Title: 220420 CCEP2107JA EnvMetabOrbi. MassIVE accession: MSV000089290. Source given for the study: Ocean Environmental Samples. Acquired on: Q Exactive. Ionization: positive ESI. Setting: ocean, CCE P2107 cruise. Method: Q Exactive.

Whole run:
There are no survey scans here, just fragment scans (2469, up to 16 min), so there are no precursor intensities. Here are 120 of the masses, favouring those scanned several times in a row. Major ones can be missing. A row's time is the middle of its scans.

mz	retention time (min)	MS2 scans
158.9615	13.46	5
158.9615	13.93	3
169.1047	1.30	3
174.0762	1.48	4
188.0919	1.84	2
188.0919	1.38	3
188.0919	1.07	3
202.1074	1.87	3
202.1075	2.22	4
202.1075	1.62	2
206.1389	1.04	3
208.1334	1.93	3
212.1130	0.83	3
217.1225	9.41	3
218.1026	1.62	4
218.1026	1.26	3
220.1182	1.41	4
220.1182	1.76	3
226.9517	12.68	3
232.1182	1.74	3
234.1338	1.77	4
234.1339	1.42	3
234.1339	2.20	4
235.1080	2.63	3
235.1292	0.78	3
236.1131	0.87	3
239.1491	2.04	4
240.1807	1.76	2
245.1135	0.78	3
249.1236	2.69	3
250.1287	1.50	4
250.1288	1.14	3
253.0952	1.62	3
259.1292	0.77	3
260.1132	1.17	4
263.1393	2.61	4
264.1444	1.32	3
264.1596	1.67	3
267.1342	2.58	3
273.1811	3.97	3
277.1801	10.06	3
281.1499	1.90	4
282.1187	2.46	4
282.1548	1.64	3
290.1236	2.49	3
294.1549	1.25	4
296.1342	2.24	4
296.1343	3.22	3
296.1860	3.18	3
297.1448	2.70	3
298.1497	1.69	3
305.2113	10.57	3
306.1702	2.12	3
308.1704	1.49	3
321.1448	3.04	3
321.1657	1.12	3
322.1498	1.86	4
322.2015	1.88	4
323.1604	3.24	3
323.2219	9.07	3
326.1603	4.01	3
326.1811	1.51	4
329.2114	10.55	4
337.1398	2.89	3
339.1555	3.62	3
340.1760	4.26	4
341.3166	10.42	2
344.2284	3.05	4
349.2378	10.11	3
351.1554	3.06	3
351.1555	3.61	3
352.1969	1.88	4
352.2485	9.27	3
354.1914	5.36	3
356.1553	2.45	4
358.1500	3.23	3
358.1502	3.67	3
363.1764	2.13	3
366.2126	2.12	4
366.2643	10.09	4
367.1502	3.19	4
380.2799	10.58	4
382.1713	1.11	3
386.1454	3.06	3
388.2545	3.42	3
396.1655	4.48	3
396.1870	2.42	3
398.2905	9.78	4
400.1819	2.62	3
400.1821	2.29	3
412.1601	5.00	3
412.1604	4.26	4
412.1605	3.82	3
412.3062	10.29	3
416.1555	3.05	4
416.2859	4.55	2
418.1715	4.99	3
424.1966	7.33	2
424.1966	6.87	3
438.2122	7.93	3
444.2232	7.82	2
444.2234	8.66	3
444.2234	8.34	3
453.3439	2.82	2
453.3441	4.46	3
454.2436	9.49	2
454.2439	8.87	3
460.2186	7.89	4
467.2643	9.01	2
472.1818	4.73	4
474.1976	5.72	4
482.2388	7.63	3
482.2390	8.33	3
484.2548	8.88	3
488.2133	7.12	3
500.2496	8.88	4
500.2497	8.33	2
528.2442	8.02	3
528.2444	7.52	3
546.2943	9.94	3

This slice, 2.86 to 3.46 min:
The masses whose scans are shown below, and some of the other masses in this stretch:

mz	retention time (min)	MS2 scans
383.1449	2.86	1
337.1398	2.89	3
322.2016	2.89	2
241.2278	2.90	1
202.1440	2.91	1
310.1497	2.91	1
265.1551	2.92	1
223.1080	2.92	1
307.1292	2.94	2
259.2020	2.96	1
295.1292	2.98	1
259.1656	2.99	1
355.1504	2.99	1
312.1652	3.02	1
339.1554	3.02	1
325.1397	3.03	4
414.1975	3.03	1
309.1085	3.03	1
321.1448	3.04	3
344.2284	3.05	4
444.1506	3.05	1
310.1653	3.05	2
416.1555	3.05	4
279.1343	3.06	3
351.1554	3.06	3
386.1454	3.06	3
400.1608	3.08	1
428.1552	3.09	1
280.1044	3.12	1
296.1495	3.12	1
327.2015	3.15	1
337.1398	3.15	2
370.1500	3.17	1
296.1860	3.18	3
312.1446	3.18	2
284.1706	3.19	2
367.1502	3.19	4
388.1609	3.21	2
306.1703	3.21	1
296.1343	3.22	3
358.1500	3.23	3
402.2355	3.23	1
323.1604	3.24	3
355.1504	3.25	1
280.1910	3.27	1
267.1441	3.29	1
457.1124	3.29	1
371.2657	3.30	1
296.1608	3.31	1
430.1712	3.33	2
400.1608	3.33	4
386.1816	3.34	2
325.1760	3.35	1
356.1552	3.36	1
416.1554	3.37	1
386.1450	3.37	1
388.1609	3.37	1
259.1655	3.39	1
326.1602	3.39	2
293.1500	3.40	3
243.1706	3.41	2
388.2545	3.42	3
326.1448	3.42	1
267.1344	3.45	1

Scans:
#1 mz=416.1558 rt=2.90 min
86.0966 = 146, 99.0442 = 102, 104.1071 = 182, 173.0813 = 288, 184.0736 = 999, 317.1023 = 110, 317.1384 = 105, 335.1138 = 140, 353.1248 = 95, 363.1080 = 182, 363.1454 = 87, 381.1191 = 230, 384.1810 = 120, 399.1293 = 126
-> Neutral losses: NH3 to 399.1293, H2O + NH3 to 381.1191. Candidate ion formulas, none certain: C18H26NO10+ 0.86. If C18H26NO10+: assigned ions: 399.1293 C18H23O10+, 381.1191 C18H21O9+, 363.1080 C18H19O8+, 335.1138 C17H19O7+, 317.1023 C17H17O6+, 173.0813 C8H13O4+, 99.0442 C5H7O2+. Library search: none.

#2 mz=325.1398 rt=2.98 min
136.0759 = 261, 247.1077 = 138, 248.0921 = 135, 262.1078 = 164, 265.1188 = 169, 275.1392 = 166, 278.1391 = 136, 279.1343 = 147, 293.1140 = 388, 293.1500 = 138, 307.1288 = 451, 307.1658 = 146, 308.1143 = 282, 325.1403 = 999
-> Composition C15H21N2O6+; not identified further. A better scan would help confirm this. (p = 0.97).
Assigned peaks:
325.1403: C15H21N2O6+ (precursor)
307.1288: C15H19N2O5+ (H2O lost)
293.1140: C14H17N2O5+ (CH4O lost)
279.1343: C14H19N2O4+ (CH2O2 lost)
265.1188: C13H17N2O4+ (C2H4O2 lost)
262.1078: C14H16NO4+ (CH5NO2 lost)
248.0921: C13H14NO4+ (C2H7NO2 lost)
247.1077: C13H15N2O3+ (C2H6O3 lost)
136.0759: C8H10NO+

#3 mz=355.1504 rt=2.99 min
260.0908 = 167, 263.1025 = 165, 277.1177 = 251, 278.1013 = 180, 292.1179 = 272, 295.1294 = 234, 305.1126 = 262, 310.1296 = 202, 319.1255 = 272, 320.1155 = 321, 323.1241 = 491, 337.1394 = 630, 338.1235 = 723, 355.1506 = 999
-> Best ion formula, uncertain: C16H23N2O7+. (p = 0.88).
Assigned peaks:
355.1506: C16H23N2O7+ (precursor)
338.1235: C16H20NO7+ (NH3 lost)
337.1394: C16H21N2O6+ (H2O lost)
323.1241: C15H19N2O6+ (CH4O lost)
310.1296: C15H20NO6+ (CH3NO lost)
305.1126: C15H17N2O5+
295.1294: C14H19N2O5+ (C2H4O2 lost)
292.1179: C15H18NO5+ (CH5NO2 lost)
277.1177: C14H17N2O4+ (C2H6O3 lost)
263.1025: C13H15N2O4+ (C3H8O3 lost)

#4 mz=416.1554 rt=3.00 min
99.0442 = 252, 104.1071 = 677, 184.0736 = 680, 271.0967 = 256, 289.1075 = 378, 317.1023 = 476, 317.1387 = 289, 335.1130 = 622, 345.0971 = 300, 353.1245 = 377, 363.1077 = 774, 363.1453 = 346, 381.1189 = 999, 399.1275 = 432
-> Neutral losses: H2O + NH3 to 381.1189. Candidate ion formulas, none certain: C18H26NO10+ 0.82. If C18H26NO10+: assigned ions: 381.1189 C18H21O9+, 363.1077 C18H19O8+, 353.1245 C17H21O8+, 345.0971 C18H17O7+, 335.1130 C17H19O7+, 317.1023 C17H17O6+, 289.1075 C16H17O5+, 271.0967 C16H15O4+, 99.0442 C5H7O2+. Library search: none.

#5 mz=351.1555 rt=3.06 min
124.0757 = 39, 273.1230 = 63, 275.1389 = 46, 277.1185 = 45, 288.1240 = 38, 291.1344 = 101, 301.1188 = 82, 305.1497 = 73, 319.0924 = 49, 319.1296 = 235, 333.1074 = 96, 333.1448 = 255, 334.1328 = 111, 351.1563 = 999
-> Best ion formula, uncertain: C17H23N2O6+. (p = 0.85).
Assigned peaks:
351.1563: C17H23N2O6+ (precursor)
333.1448: C17H21N2O5+ (H2O lost)
319.1296: C16H19N2O5+ (CH4O lost)
305.1497: C16H21N2O4+ (CH2O2 lost)
301.1188: C16H17N2O4+
291.1344: C15H19N2O4+ (C2H4O2 lost)
288.1240: C16H18NO4+ (CH5NO2 lost)
277.1185: C14H17N2O4+ (C3H6O2 lost)
275.1389: C15H19N2O3+ (C2H4O3 lost)
273.1230: C15H17N2O3+ (C2H6O3 lost)
124.0757: C7H10NO+

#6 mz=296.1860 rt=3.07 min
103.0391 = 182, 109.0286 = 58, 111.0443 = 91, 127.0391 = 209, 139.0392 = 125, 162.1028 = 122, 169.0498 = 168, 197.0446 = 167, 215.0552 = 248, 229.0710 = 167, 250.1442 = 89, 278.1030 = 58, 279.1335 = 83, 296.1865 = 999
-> Neutral losses: C2H6O to 250.1442. Low-mass fragments fit 169.0498 C8H9O4+, 162.1028 C9H12N3+, 139.0392 C7H7O3+, 127.0391 C6H7O3+, 111.0443 C6H7O2+, 109.0286 C6H5O2+, 103.0391 C4H7O3+. Formula: undetermined. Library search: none.

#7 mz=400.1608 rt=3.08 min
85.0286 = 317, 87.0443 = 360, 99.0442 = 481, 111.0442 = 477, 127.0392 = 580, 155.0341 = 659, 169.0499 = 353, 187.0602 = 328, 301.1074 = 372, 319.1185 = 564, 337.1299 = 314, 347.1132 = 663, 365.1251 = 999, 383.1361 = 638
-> Ion C18H26NO9+, likely [M+NH4]+ of C18H22O9; structure open. (p = 0.99).
Assigned peaks:
347.1132: C18H19O7+ (2 H2O + NH3 lost)
319.1185: C17H19O6+
301.1074: C17H17O5+
187.0602: C8H11O5+
169.0499: C8H9O4+
155.0341: C7H7O4+
127.0392: C6H7O3+
111.0442: C6H7O2+
99.0442: C5H7O2+
87.0443: C4H7O2+
85.0286: C4H5O2+

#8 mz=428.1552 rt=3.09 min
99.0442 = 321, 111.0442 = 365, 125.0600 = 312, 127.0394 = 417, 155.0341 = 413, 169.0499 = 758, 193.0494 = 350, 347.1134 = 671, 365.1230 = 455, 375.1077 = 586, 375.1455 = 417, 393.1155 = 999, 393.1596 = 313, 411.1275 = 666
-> Ion C19H26NO10+, likely [M+NH4]+ of C19H22O10; structure open. (p = 0.96).
Assigned peaks:
375.1077: C19H19O8+ (2 H2O + NH3 lost)
365.1230: C18H21O8+ (CH5NO2 lost)
347.1134: C18H19O7+
193.0494: C10H9O4+
169.0499: C8H9O4+
155.0341: C7H7O4+
127.0394: C6H7O3+
125.0600: C7H9O2+
111.0442: C6H7O2+
99.0442: C5H7O2+

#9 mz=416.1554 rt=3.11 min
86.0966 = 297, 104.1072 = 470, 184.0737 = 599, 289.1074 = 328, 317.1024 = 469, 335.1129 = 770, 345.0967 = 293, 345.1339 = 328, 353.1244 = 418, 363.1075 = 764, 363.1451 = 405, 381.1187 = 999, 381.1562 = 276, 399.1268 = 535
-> Neutral losses: H2O + NH3 to 381.1187. Candidate ion formulas, none certain: C18H26NO10+ 0.83. If C18H26NO10+: peaks explained: 381.1187 C18H21O9+, 363.1075 C18H19O8+, 353.1244 C17H21O8+, 345.0967 C18H17O7+, 335.1129 C17H19O7+, 317.1024 C17H17O6+, 289.1074 C16H17O5+. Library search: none.

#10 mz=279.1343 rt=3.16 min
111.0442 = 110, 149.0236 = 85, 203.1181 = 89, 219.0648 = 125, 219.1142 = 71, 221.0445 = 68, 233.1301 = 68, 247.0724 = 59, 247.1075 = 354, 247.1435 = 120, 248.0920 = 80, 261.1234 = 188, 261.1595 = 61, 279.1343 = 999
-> Best ion formula, uncertain: C14H19N2O4+. (p = 0.88).
Assigned peaks:
279.1343: C14H19N2O4+ (precursor)
261.1234: C14H17N2O3+ (H2O lost)
248.0920: C13H14NO4+ (CH5N lost)
247.1075: C13H15N2O3+ (CH4O lost)
219.0648: C12H11O4+ (C2H8N2 lost)
203.1181: C12H15N2O+ (C2H4O3 lost)
149.0236: C8H5O3+
111.0442: C6H7O2+

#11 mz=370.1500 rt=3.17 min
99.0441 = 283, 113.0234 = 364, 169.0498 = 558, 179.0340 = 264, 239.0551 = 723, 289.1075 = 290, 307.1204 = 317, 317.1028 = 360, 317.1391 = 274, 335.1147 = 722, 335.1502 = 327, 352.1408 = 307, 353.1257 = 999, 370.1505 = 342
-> Composition C17H24NO8+; not identified further. A better scan would help confirm this. (p = 0.98).
Assigned peaks:
370.1505: C17H24NO8+ (precursor)
317.1028: C17H17O6+ (2 H2O + NH3 lost)
289.1075: C16H17O5+
239.0551: C11H11O6+
179.0340: C9H7O4+
169.0498: C8H9O4+
113.0234: C5H5O3+
99.0441: C5H7O2+

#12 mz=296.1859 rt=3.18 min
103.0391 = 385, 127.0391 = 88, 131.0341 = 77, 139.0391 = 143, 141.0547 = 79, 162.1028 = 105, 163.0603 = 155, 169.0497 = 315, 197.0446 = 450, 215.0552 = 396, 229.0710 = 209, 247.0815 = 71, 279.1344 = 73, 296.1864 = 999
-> Best ion formula, uncertain: C16H26NO4+. The call may need more than this one scan.

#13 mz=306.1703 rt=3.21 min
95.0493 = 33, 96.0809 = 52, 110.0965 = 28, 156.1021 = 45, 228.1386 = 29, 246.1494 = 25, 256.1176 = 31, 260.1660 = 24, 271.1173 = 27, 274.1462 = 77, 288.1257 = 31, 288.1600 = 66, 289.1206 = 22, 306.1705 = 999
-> Best ion formula, uncertain: C17H24NO4+. (p = 0.87).
Assigned peaks:
306.1705: C17H24NO4+ (precursor)
288.1600: C17H22NO3+ (H2O lost)
246.1494: C15H20NO2+ (C2H4O2 lost)
228.1386: C15H18NO+ (C2H6O3 lost)
156.1021: C8H14NO2+
110.0965: C7H12N+
96.0809: C6H10N+
95.0493: C6H7O+

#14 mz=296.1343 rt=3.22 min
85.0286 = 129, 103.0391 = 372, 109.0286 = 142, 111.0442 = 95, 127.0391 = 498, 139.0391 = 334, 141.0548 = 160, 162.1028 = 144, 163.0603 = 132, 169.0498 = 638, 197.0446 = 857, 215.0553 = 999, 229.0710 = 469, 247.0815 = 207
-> Ion C11H22NO8+, likely [M+NH4]+ of C11H18O8; structure open. (p = 0.88).
Assigned peaks:
247.0815: C10H15O7+
229.0710: C10H13O6+
215.0553: C9H11O6+
197.0446: C9H9O5+
169.0498: C8H9O4+
163.0603: C6H11O5+
141.0548: C7H9O3+
139.0391: C7H7O3+
127.0391: C6H7O3+
111.0442: C6H7O2+
109.0286: C6H5O2+
103.0391: C4H7O3+
85.0286: C4H5O2+

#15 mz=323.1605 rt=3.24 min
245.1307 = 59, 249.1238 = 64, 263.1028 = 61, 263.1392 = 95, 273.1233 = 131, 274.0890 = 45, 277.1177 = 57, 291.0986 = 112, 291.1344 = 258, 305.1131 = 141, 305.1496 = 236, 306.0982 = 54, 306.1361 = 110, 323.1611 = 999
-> Best ion formula, uncertain: C16H23N2O5+. (p = 0.81).
Assigned peaks:
323.1611: C16H23N2O5+ (precursor)
305.1496: C16H21N2O4+ (H2O lost)
291.1344: C15H19N2O4+ (CH4O lost)
277.1177: C14H17N2O4+ (C2H6O lost)
273.1233: C15H17N2O3+
263.1392: C14H19N2O3+ (C2H4O2 lost)
263.1028: C13H15N2O4+ (C3H8O lost)
249.1238: C13H17N2O3+ (C3H6O2 lost)

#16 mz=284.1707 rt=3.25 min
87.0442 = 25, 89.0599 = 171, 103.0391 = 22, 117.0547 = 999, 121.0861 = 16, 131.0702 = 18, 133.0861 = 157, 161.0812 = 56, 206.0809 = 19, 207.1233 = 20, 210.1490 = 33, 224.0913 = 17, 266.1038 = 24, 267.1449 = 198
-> [M+NH4]+ of C11H22O7; best candidate, uncertain: COC(=O)COCCOCCOCCOCCO. (p = 0.69). Likely class: Carboxylic acids and derivatives.
Chance of each structure for C11H22O7 [M+NH4]+:
COC(=O)COCCOCCOCCOCCO, p=0.69
not listed, p=0.31
Assigned peaks:
267.1449: C11H23O7+ (NH3 lost)
133.0861: C6H13O3+
117.0547: C5H9O3+
89.0599: C4H9O2+

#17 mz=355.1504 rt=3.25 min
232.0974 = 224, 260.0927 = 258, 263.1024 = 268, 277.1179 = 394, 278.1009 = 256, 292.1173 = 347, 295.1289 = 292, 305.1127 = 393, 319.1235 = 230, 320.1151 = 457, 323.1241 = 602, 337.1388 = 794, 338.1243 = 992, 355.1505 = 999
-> Best ion formula, uncertain: C16H23N2O7+. (p = 0.88).
Assigned peaks:
355.1505: C16H23N2O7+ (precursor)
338.1243: C16H20NO7+ (NH3 lost)
337.1388: C16H21N2O6+ (H2O lost)
323.1241: C15H19N2O6+ (CH4O lost)
305.1127: C15H17N2O5+
295.1289: C14H19N2O5+ (C2H4O2 lost)
292.1173: C15H18NO5+ (CH5NO2 lost)
277.1179: C14H17N2O4+ (C2H6O3 lost)
263.1024: C13H15N2O4+ (C3H8O3 lost)
260.0927: C14H14NO4+
232.0974: C13H14NO3+

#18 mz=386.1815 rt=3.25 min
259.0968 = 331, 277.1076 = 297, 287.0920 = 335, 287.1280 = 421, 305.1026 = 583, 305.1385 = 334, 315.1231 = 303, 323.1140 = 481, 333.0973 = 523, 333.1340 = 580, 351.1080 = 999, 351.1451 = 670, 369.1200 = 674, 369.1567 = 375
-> Ion C18H28NO8+, likely [M+NH4]+ of C18H24O8; structure open. (p = 0.97).
Assigned peaks:
351.1451: C18H23O7+ (H2O + NH3 lost)
333.1340: C18H21O6+ (2 H2O + NH3 lost)
315.1231: C18H19O5+
305.1385: C17H21O5+
305.1026: C16H17O6+
287.1280: C17H19O4+
287.0920: C16H15O5+
277.1076: C15H17O5+
259.0968: C15H15O4+

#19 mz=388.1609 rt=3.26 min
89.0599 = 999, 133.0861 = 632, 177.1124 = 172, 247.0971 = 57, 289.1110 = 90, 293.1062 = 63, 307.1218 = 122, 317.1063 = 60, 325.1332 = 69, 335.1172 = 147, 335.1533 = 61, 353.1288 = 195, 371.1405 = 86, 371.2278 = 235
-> Ion C17H26NO9+, likely [M+NH4]+ of C17H22O9; structure open. A better scan would help confirm this. (p = 0.91).
Assigned peaks:
247.0971: C14H15O4+
177.1124: C8H17O4+
133.0861: C6H13O3+
89.0599: C4H9O2+

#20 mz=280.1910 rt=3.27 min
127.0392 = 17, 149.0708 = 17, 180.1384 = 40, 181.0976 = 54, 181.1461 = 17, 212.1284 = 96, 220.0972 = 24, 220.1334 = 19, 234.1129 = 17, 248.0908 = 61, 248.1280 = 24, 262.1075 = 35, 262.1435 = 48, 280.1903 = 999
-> Best ion formula, uncertain: C16H26NO3+. The call may need more than this one scan.

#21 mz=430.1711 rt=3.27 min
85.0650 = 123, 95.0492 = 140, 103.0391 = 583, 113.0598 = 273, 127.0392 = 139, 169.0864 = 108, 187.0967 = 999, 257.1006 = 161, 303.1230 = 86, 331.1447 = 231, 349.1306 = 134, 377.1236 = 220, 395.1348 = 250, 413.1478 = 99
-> Ion C19H28NO10+, likely [M+NH4]+ of C19H24O10; structure open. A better scan would help confirm this. (p = 0.88).
Assigned peaks:
395.1348: C19H23O9+ (H2O + NH3 lost)
377.1236: C19H21O8+ (2 H2O + NH3 lost)
303.1230: C17H19O5+
187.0967: C9H15O4+
169.0864: C9H13O3+
127.0392: C6H7O3+
113.0598: C6H9O2+
103.0391: C4H7O3+
95.0492: C6H7O+
85.0650: C5H9O+

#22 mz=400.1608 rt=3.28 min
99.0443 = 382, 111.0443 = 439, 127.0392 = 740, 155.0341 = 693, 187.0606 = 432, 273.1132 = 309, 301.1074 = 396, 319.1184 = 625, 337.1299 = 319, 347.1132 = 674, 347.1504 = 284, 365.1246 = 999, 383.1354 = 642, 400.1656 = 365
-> Ion C18H26NO9+, likely [M+NH4]+ of C18H22O9; structure open. (p = 0.99).
Assigned peaks:
347.1132: C18H19O7+ (2 H2O + NH3 lost)
319.1184: C17H19O6+
301.1074: C17H17O5+
273.1132: C16H17O4+
187.0606: C8H11O5+
155.0341: C7H7O4+
127.0392: C6H7O3+
111.0443: C6H7O2+
99.0443: C5H7O2+

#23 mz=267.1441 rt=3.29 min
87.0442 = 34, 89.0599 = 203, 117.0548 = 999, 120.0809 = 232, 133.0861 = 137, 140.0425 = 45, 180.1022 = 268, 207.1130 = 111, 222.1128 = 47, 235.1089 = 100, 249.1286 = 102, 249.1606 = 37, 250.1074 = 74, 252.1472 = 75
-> Low-mass fragments fit 133.0861 C6H13O3+, 120.0809 C8H10N+, 117.0548 C5H9O3+, 89.0599 C4H9O2+. Often a marker: 120.0809 (phenylalanine immonium), 89.0599 (polyethylene glycol unit); isomers are possible. Candidate ion formulas, none certain: C11H23O7+ 0.20. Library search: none.

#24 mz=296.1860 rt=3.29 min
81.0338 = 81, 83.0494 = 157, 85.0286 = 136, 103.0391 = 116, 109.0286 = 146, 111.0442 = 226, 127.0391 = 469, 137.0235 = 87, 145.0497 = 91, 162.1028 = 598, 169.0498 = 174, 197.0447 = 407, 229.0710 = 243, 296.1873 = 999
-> Low-mass fragments fit 169.0498 C8H9O4+, 162.1028 C9H12N3+, 145.0497 C6H9O4+, 127.0391 C6H7O3+, 111.0442 C6H7O2+, 109.0286 C6H5O2+, 103.0391 C4H7O3+, 85.0286 C4H5O2+, 83.0494 C5H7O+, 81.0338 C5H5O+. Formula: undetermined. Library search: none.

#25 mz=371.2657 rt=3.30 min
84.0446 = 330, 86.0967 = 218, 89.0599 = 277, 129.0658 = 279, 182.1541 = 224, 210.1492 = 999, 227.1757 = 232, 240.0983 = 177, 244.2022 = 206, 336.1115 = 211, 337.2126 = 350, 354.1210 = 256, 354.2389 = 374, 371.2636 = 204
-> Ion C18H35N4O4+, likely [M+H]+ of C18H34N4O4; structure open. A better scan would help confirm this. (p = 0.77).
Chance of each structure for C18H34N4O4 [M+H]+:
N'-[6-[(6-amino-6-oxohexanoyl)amino]hexyl]hexanediamide, NC(=O)CCCCC(=O)NCCCCCCNC(=O)CCCCC(N)=O, p=0.44
not listed, p=0.56
Assigned peaks:
371.2636: C18H35N4O4+ (precursor)
354.2389: C18H32N3O4+ (NH3 lost)
244.2022: C12H26N3O2+
227.1757: C12H23N2O2+
210.1492: C12H20NO2+
182.1541: C11H20NO+
129.0658: C5H9N2O2+
86.0967: C5H12N+
84.0446: C4H6NO+

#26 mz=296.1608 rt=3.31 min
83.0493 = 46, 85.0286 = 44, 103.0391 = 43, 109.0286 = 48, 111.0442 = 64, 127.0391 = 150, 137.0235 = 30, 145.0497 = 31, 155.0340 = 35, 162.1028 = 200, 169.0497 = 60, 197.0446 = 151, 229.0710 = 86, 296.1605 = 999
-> Low-mass fragments fit 169.0497 C8H9O4+, 162.1028 C9H12N3+, 155.0340 C7H7O4+, 145.0497 C6H9O4+, 127.0391 C6H7O3+, 111.0442 C6H7O2+, 109.0286 C6H5O2+, 103.0391 C4H7O3+, 85.0286 C4H5O2+, 83.0493 C5H7O+. Formula: undetermined. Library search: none.

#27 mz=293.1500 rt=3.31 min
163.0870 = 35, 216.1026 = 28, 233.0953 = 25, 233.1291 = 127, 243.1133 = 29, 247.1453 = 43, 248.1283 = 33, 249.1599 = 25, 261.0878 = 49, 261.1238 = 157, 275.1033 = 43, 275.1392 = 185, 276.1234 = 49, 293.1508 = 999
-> Composition C15H21N2O4+; not identified further. A better scan would help confirm this. (p = 0.97).
Assigned peaks:
293.1508: C15H21N2O4+ (precursor)
276.1234: C15H18NO4+ (NH3 lost)
275.1392: C15H19N2O3+ (H2O lost)
261.1238: C14H17N2O3+ (CH4O lost)
249.1599: C14H21N2O2+ (CO2 lost)
248.1283: C14H18NO3+ (CH3NO lost)
247.1453: C14H19N2O2+ (CH2O2 lost)
243.1133: C14H15N2O2+
233.1291: C13H17N2O2+ (C2H4O2 lost)
216.1026: C13H14NO2+ (C2H7NO2 lost)
163.0870: C9H11N2O+

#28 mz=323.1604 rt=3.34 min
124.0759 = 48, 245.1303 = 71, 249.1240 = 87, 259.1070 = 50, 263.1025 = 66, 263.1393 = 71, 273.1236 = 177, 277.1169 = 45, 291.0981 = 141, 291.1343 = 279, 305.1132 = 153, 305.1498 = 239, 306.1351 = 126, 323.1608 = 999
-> Best ion formula, uncertain: C16H23N2O5+. (p = 0.81).
Assigned peaks:
323.1608: C16H23N2O5+ (precursor)
305.1498: C16H21N2O4+ (H2O lost)
291.1343: C15H19N2O4+ (CH4O lost)
273.1236: C15H17N2O3+
263.1393: C14H19N2O3+ (C2H4O2 lost)
263.1025: C13H15N2O4+ (C3H8O lost)
249.1240: C13H17N2O3+ (C3H6O2 lost)
124.0759: C7H10NO+

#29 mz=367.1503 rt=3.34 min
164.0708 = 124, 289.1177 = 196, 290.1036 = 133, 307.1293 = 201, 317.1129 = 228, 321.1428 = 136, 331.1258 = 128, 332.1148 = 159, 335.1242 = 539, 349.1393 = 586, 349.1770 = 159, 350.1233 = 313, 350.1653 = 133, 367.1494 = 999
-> Ion C17H23N2O7+, likely [M+H]+ of C17H22N2O7; structure open. A better scan would help confirm this. (p = 0.74).
Assigned peaks:
367.1494: C17H23N2O7+ (precursor)
350.1233: C17H20NO7+ (NH3 lost)
349.1393: C17H21N2O6+ (H2O lost)
335.1242: C16H19N2O6+ (CH4O lost)
317.1129: C16H17N2O5+
307.1293: C15H19N2O5+ (C2H4O2 lost)
290.1036: C15H16NO5+ (C2H7NO2 lost)
289.1177: C15H17N2O4+ (C2H6O3 lost)
164.0708: C9H10NO2+

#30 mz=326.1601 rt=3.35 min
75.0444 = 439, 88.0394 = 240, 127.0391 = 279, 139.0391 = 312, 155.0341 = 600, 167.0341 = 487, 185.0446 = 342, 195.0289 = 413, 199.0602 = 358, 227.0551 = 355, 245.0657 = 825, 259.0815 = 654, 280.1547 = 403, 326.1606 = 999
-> Best ion formula, uncertain: C16H24NO6+. (p = 0.88).
Assigned peaks:
326.1606: C16H24NO6+ (precursor)
280.1547: C15H22NO4+ (CH2O2 lost)
227.0551: C10H11O6+ (C6H13N lost)
199.0602: C9H11O5+
195.0289: C9H7O5+
185.0446: C8H9O5+
167.0341: C8H7O4+
155.0341: C7H7O4+
139.0391: C7H7O3+
127.0391: C6H7O3+
88.0394: C3H6NO2+
75.0444: C3H7O2+

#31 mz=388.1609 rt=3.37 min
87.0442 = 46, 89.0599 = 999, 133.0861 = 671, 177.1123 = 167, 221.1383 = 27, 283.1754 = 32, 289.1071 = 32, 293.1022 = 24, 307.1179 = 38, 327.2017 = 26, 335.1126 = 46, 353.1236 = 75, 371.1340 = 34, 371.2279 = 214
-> Ion C17H26NO9+, likely [M+NH4]+ of C17H22O9; structure open. (p = 0.86).
Assigned peaks:
353.1236: C17H21O8+ (H2O + NH3 lost)
335.1126: C17H19O7+ (2 H2O + NH3 lost)
177.1123: C8H17O4+
133.0861: C6H13O3+
89.0599: C4H9O2+
87.0442: C4H7O2+

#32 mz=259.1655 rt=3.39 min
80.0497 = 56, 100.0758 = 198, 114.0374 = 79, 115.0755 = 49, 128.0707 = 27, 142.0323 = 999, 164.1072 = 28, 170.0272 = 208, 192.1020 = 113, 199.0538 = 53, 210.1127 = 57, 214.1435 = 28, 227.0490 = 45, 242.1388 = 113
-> Ion C12H23N2O4+, likely [M+H]+ of C12H22N2O4; structure open. Some main peaks are unassigned, so the spectrum may be mixed.

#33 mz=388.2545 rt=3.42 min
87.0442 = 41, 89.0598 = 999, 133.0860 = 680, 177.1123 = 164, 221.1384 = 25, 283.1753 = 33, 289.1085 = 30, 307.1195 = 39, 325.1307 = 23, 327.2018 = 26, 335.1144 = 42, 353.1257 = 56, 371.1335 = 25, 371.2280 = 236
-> [M+NH4]+ of C16H34O9, probably Octaethylene glycol, OCCOCCOCCOCCOCCOCCOCCOCCO. (p = 0.89). Likely class: Organooxygen compounds.
Chance of each structure for C16H34O9 [M+NH4]+:
Octaethylene glycol, OCCOCCOCCOCCOCCOCCOCCOCCO, p=0.89
not listed, p=0.11
Assigned peaks:
371.2280: C16H35O9+ (NH3 lost)
177.1123: C8H17O4+
133.0860: C6H13O3+
89.0598: C4H9O2+
87.0442: C4H7O2+

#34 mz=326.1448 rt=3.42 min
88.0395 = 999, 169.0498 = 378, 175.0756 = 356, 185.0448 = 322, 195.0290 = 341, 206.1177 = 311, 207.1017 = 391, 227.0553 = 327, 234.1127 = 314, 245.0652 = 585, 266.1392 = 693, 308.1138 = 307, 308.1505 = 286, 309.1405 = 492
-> Composition C12H24NO9+; not identified further. A better scan would help confirm this. (p = 0.95).
Assigned peaks:
245.0652: C10H13O7+
227.0553: C10H11O6+
195.0290: C9H7O5+
175.0756: C11H11O2+
169.0498: C8H9O4+

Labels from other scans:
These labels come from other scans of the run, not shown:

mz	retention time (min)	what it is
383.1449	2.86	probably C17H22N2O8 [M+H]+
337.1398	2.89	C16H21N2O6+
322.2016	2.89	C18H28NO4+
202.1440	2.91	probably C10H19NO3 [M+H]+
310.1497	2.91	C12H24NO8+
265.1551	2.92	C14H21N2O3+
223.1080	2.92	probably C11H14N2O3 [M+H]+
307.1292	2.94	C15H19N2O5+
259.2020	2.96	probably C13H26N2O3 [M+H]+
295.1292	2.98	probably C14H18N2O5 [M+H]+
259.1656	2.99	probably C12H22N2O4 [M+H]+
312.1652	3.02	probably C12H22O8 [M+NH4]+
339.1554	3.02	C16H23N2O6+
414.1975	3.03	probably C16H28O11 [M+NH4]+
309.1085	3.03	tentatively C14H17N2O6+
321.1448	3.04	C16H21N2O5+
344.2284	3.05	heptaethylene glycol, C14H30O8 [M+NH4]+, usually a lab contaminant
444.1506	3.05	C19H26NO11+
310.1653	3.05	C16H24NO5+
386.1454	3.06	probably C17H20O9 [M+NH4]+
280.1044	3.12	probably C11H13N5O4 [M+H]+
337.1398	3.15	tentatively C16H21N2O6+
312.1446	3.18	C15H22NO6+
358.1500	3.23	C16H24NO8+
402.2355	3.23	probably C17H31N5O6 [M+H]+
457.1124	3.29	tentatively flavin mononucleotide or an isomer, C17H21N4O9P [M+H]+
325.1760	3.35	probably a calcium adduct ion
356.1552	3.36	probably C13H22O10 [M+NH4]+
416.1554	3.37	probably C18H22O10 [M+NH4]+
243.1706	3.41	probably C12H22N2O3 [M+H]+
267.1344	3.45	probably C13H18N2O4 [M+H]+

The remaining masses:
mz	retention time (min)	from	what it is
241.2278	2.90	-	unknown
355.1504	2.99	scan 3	tentatively C16H23N2O7+
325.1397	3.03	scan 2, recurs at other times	probably C15H21N2O6+ (perhaps background, or a peak's tail)
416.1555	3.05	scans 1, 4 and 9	unknown
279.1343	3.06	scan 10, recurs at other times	tentatively C14H19N2O4+ (perhaps background, or a peak's tail)
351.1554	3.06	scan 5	tentatively C17H23N2O6+
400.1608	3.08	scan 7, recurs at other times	probably C18H22O9 [M+NH4]+ (perhaps background, or a peak's tail)
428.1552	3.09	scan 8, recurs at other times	probably C19H22O10 [M+NH4]+ (perhaps background, or a peak's tail)
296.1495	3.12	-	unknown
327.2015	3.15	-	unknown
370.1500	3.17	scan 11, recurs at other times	probably C17H24NO8+ (perhaps background, or a peak's tail)
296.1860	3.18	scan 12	tentatively C16H26NO4+
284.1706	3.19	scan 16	tentatively COC(=O)COCCOCCOCCOCCO, C11H22O7 [M+NH4]+, usually a lab contaminant
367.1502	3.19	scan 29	probably C17H22N2O7 [M+H]+
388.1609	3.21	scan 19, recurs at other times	probably C17H22O9 [M+NH4]+ (perhaps background, or a peak's tail)
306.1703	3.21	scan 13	tentatively C17H24NO4+
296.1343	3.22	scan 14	probably C11H18O8 [M+NH4]+
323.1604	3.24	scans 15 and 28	tentatively C16H23N2O5+
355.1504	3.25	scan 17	tentatively C16H23N2O7+
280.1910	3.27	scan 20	tentatively C16H26NO3+
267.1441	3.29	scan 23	unknown
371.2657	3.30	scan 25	probably C18H34N4O4 [M+H]+
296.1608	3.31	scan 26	unknown
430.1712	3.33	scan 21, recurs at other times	probably C19H24O10 [M+NH4]+ (perhaps background, or a peak's tail)
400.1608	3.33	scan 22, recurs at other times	probably C18H22O9 [M+NH4]+ (perhaps background, or a peak's tail)
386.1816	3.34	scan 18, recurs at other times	probably C18H24O8 [M+NH4]+ (perhaps background, or a peak's tail)
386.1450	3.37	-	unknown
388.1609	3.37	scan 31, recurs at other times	probably C17H22O9 [M+NH4]+ (perhaps background, or a peak's tail)
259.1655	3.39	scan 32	probably C12H22N2O4 [M+H]+ (the spectrum may be mixed)
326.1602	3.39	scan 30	tentatively C16H24NO6+
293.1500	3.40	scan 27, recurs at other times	probably C15H21N2O4+ (perhaps background, or a peak's tail)
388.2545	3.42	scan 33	likely Octaethylene glycol, C16H34O9 [M+NH4]+, usually a lab contaminant
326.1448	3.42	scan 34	probably C12H24NO9+